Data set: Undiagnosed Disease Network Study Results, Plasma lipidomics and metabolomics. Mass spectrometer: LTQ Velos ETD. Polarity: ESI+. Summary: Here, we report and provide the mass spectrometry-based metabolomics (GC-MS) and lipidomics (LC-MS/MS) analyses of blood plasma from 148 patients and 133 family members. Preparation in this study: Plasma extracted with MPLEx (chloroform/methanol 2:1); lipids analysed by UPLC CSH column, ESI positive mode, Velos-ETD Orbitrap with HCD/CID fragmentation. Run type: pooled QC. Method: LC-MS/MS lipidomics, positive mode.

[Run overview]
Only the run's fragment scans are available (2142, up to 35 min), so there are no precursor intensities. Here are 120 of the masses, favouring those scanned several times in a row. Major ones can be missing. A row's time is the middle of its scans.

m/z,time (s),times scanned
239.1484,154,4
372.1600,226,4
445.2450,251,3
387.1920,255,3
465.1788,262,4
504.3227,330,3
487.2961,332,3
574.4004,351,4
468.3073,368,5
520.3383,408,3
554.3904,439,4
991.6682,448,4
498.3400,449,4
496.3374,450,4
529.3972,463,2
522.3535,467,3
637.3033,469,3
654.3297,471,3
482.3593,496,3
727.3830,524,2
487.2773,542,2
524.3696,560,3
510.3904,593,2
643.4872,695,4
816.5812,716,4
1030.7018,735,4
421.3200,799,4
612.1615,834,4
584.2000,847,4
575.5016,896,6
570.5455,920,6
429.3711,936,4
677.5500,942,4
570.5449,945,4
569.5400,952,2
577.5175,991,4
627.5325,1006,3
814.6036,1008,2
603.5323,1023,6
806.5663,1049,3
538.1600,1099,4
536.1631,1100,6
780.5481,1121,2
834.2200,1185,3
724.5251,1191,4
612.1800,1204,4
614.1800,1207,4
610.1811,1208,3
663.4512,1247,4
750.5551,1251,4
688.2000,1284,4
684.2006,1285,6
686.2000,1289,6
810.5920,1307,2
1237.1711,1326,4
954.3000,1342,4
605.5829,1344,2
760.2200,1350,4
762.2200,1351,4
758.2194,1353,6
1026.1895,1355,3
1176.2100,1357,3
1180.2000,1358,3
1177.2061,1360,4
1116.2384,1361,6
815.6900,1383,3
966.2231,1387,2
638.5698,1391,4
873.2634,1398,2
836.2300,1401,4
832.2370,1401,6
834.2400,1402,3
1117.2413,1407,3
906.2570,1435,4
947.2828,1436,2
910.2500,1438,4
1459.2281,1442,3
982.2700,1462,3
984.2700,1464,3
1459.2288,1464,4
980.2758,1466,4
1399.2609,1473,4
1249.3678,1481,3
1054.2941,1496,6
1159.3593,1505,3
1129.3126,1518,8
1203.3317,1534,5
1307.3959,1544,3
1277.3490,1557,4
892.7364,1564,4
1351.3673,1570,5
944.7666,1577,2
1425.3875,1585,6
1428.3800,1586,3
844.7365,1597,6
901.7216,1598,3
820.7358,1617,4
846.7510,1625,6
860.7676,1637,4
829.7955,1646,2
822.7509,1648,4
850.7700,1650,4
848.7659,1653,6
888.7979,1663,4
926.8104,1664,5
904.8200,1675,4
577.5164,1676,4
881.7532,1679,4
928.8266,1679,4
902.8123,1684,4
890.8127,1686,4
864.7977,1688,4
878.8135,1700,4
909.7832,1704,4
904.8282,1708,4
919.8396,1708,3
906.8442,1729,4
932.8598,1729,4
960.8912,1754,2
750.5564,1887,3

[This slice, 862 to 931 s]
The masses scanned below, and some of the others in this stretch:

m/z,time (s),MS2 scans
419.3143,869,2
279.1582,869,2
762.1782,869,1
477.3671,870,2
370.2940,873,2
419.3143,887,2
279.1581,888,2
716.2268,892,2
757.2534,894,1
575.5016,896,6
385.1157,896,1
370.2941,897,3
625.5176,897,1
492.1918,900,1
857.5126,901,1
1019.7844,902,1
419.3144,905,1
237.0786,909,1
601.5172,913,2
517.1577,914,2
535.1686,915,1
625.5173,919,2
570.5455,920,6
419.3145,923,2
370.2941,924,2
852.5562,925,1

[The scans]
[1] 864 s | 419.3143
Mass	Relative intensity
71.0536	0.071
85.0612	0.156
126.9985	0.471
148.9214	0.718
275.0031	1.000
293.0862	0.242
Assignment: Ion formula C26H43O4+; adduct and structure open. This scan alone may not settle the call. Much of the strong signal is not assigned to this ion.

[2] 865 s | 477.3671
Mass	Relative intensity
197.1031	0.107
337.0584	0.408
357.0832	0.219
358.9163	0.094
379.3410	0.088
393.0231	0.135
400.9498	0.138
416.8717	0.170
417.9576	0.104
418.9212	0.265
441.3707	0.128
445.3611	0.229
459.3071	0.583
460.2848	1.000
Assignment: Best ion formula, uncertain: C28H49N2O4+. This scan alone may not settle the call. Much of the strong signal is not assigned to this ion.

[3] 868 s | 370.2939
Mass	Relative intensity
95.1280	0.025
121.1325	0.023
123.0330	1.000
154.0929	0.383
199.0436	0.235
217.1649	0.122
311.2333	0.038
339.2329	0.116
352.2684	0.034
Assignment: Best ion formula, uncertain: C21H40NO4+. This scan alone may not settle the call. Much of the strong signal is not assigned to this ion.

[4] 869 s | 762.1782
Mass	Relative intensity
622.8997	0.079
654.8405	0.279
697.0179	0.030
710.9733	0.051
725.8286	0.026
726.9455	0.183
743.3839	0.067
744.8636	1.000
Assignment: Likely siloxane background ion. This scan alone may not settle the call.

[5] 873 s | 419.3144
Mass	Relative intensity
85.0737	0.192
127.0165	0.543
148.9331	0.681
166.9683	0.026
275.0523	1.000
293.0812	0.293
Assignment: Best ion formula, uncertain: C26H43O4+. This scan alone may not settle the call. Much of the strong signal is not assigned to this ion.

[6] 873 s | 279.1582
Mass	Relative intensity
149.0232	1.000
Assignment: Likely formula C16H22O4 ([M+H]+, ion C16H23O4+). Likely class: Benzene and substituted derivatives.
Ranked candidates for C16H22O4 [M+H]+: Dibutyl phthalate, CCCCOC(=O)c1ccccc1C(=O)OCCCC, p=29% | Diisobutyl phthalate, CC(C)COC(=O)c1ccccc1C(=O)OCC(C)C, p=7% | Octyl hydrogen phthalate, CCCCCCCCOC(=O)c1ccccc1C(=O)O, p=7% | something else, p=57%
Annotated peaks: 149.0232 C8H5O3+ (C8H18O lost)

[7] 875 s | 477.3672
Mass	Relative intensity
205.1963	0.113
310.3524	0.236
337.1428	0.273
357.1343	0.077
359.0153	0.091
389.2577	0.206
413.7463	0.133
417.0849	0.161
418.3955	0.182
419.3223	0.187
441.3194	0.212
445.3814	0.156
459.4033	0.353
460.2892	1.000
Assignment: Best ion formula, uncertain: C28H49N2O4+. This scan alone may not settle the call. Much of the strong signal is not assigned to this ion.

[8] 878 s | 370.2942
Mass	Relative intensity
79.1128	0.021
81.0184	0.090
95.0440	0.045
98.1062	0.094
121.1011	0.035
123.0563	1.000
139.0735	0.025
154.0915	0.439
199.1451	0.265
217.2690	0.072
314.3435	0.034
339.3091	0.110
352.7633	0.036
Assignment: Best ion formula, uncertain: C21H40NO4+. This scan alone may not settle the call. Much of the strong signal is not assigned to this ion.

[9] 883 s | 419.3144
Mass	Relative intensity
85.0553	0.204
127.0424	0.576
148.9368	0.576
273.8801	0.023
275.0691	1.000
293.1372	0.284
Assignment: Best ion formula, uncertain: C26H43O4+. Much of the strong signal is not assigned to this ion.

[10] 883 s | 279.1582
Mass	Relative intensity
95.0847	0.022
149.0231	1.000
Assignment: Likely formula C16H22O4 ([M+H]+, ion C16H23O4+).
Annotated peaks: 149.0231 C8H5O3+ (C8H18O lost)

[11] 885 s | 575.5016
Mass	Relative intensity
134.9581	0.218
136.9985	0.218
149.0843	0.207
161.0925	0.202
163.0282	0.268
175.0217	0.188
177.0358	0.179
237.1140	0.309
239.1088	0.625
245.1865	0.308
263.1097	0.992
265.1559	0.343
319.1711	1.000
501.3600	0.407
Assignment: Ion formula C37H67O4+; adduct and structure open. This scan alone may not settle the call. Much of the strong signal is not assigned to this ion.

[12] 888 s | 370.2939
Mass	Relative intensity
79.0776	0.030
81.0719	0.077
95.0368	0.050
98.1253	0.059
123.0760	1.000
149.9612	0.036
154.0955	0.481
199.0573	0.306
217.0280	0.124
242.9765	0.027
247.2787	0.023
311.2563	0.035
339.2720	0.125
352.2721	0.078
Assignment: Best ion formula, uncertain: C21H40NO4+.

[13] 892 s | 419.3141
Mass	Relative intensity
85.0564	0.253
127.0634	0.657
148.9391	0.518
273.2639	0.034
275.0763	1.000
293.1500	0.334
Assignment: Best ion formula, uncertain: C26H43O4+. This scan alone may not settle the call. Much of the strong signal is not assigned to this ion.

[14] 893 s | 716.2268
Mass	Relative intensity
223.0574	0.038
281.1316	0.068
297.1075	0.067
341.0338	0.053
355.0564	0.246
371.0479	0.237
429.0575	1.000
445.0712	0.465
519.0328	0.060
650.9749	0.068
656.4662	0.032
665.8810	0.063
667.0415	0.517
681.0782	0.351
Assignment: Likely siloxane background ion. This scan alone may not settle the call.

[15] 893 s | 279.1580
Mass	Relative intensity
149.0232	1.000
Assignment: Likely formula C16H22O4 ([M+H]+, ion C16H23O4+). Likely class: Benzene and substituted derivatives.
Ranked candidates for C16H22O4 [M+H]+: Dibutyl phthalate, CCCCOC(=O)c1ccccc1C(=O)OCCCC, p=27% | Diisobutyl phthalate, CC(C)COC(=O)c1ccccc1C(=O)OCC(C)C, p=5% | Octyl hydrogen phthalate, CCCCCCCCOC(=O)c1ccccc1C(=O)O, p=5% | something else, p=63%
Annotated peaks: 149.0232 C8H5O3+ (C8H18O lost)

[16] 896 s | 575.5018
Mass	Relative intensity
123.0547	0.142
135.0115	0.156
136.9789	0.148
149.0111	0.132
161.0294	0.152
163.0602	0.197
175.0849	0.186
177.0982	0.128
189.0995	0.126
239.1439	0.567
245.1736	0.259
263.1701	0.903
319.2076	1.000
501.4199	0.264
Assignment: Ion formula C37H67O4+; adduct and structure open. This scan alone may not settle the call. Much of the strong signal is not assigned to this ion.

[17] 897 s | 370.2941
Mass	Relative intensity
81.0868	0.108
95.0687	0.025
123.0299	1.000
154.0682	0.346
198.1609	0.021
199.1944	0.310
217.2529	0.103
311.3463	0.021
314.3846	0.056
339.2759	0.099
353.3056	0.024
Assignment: Best ion formula, uncertain: C21H40NO4+. This scan alone may not settle the call.

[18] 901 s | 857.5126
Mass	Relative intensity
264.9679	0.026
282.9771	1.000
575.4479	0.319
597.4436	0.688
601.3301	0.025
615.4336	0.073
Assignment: Likely the lipid PI 34:2 (C43H79O13P, [M+Na]+). This scan alone may not settle the call.
Annotated peaks: 575.4479 C32H63O8+

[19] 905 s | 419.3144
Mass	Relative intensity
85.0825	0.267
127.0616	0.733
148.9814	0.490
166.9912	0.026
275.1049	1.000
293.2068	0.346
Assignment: Best ion formula, uncertain: C26H43O4+. This scan alone may not settle the call. Much of the strong signal is not assigned to this ion.

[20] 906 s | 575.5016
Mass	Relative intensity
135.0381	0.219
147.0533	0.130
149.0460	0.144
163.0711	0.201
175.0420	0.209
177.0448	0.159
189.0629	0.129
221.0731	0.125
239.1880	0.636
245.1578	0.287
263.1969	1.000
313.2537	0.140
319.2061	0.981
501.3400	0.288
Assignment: Ion formula C37H67O4+; adduct and structure open. This scan alone may not settle the call. Much of the strong signal is not assigned to this ion.

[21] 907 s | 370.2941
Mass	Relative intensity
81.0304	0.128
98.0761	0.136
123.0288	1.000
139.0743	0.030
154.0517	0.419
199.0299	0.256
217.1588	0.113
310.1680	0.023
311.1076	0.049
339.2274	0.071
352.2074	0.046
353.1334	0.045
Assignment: Best ion formula, uncertain: C21H40NO4+. This scan alone may not settle the call. Much of the strong signal is not assigned to this ion.

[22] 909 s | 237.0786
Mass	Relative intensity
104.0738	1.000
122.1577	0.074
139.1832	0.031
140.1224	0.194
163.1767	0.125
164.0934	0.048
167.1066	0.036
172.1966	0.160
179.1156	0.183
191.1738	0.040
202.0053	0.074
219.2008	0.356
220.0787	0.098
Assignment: Best ion formula, uncertain: C12H14ClN2O+. This scan alone may not settle the call. Much of the strong signal is not assigned to this ion.

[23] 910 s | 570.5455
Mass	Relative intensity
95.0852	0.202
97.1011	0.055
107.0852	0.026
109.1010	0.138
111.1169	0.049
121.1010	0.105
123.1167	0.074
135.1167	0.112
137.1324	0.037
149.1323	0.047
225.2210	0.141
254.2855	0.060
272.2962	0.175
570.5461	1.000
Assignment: Small ions: 149.1323 C11H17+, 137.1324 C10H17+, 135.1167 C10H15+, 123.1167 C9H15+, 121.1010 C9H13+, 111.1169 C8H15+, 109.1010 C8H13+, 107.0852 C8H11+, 97.1011 C7H13+, 95.0852 C7H11+.

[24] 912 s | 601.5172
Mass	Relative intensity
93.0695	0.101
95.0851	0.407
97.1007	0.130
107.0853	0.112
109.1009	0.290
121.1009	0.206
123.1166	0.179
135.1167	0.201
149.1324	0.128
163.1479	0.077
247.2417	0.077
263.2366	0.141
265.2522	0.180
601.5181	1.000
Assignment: Likely formula C39H70O5 ([M+H-H2O]+, ion C39H69O4+).
Annotated peaks: 93.0695 C7H9+ | 95.0851 C7H11+ | 97.1007 C7H13+ | 107.0853 C8H11+ | 109.1009 C8H13+ | 121.1009 C9H13+ | 123.1166 C9H15+ | 135.1167 C10H15+ | 149.1324 C11H17+ | 163.1479 C12H19+ | 247.2417 C18H31+ | 263.2366 C18H31O+ | 265.2522 C18H33O+ | 601.5181 precursor

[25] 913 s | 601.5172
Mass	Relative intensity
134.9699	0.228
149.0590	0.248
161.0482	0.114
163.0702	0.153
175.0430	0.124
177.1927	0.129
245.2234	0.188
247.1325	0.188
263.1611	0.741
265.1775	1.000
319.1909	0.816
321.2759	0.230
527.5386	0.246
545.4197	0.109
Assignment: Best ion formula, uncertain: C39H69O4+.

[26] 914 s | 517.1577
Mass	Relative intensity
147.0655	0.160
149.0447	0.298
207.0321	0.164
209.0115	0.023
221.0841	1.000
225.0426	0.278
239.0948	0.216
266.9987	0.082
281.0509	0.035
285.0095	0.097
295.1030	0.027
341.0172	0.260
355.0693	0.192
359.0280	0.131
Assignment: Likely siloxane background ion.

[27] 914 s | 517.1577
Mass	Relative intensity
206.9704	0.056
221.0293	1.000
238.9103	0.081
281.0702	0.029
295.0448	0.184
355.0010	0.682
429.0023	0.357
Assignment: Likely siloxane background ion. This scan alone may not settle the call.

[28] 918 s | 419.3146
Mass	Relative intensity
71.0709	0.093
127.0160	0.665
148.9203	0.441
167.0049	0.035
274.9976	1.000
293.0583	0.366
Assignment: Ion formula C26H43O4+; adduct and structure open. This scan alone may not settle the call. Much of the strong signal is not assigned to this ion.

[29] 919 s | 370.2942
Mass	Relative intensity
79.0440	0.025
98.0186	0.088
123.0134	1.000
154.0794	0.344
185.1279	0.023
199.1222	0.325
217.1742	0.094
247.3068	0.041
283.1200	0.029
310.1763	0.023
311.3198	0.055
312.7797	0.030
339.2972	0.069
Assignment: Best ion formula, uncertain: C21H40NO4+. This scan alone may not settle the call. Much of the strong signal is not assigned to this ion.

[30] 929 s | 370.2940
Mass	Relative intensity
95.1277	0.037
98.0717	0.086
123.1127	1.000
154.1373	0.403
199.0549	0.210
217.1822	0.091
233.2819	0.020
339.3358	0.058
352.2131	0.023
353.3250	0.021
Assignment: Best ion formula, uncertain: C21H40NO4+. This scan alone may not settle the call. Much of the strong signal is not assigned to this ion.

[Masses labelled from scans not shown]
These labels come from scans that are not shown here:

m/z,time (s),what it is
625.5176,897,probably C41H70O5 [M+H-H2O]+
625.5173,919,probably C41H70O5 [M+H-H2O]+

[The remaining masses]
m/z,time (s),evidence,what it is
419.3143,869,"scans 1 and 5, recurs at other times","probably C26H43O4+ (the spectrum may be mixed) (perhaps background, or a peak's tail)"
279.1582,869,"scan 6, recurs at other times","probably C16H22O4 [M+H]+ (perhaps background, or a peak's tail)"
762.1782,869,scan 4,probably a siloxane background ion
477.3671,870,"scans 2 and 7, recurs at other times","tentatively C28H49N2O4+ (the spectrum may be mixed) (perhaps background, or a peak's tail)"
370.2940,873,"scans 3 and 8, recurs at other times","tentatively C21H40NO4+ (the spectrum may be mixed) (perhaps background, or a peak's tail)"
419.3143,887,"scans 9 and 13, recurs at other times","tentatively C26H43O4+ (the spectrum may be mixed) (perhaps background, or a peak's tail)"
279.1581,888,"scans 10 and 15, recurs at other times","probably C16H22O4 [M+H]+ (perhaps background, or a peak's tail)"
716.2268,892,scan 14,probably a siloxane background ion
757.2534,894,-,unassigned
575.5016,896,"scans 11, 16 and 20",probably C37H67O4+ (the spectrum may be mixed)
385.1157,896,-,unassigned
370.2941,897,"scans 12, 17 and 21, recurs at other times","tentatively C21H40NO4+ (perhaps background, or a peak's tail)"
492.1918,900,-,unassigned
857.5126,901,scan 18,"likely PI 34:2, C43H79O13P [M+Na]+"
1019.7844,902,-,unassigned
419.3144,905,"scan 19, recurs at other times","tentatively C26H43O4+ (the spectrum may be mixed) (perhaps background, or a peak's tail)"
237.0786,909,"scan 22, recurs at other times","tentatively C12H14ClN2O+ (the spectrum may be mixed) (perhaps background, or a peak's tail)"
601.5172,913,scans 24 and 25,probably C39H70O5 [M+H-H2O]+
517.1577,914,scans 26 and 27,probably a siloxane background ion
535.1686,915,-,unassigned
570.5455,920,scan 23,unassigned
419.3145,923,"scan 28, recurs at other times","probably C26H43O4+ (the spectrum may be mixed) (perhaps background, or a peak's tail)"
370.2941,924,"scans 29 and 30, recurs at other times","tentatively C21H40NO4+ (the spectrum may be mixed) (perhaps background, or a peak's tail)"
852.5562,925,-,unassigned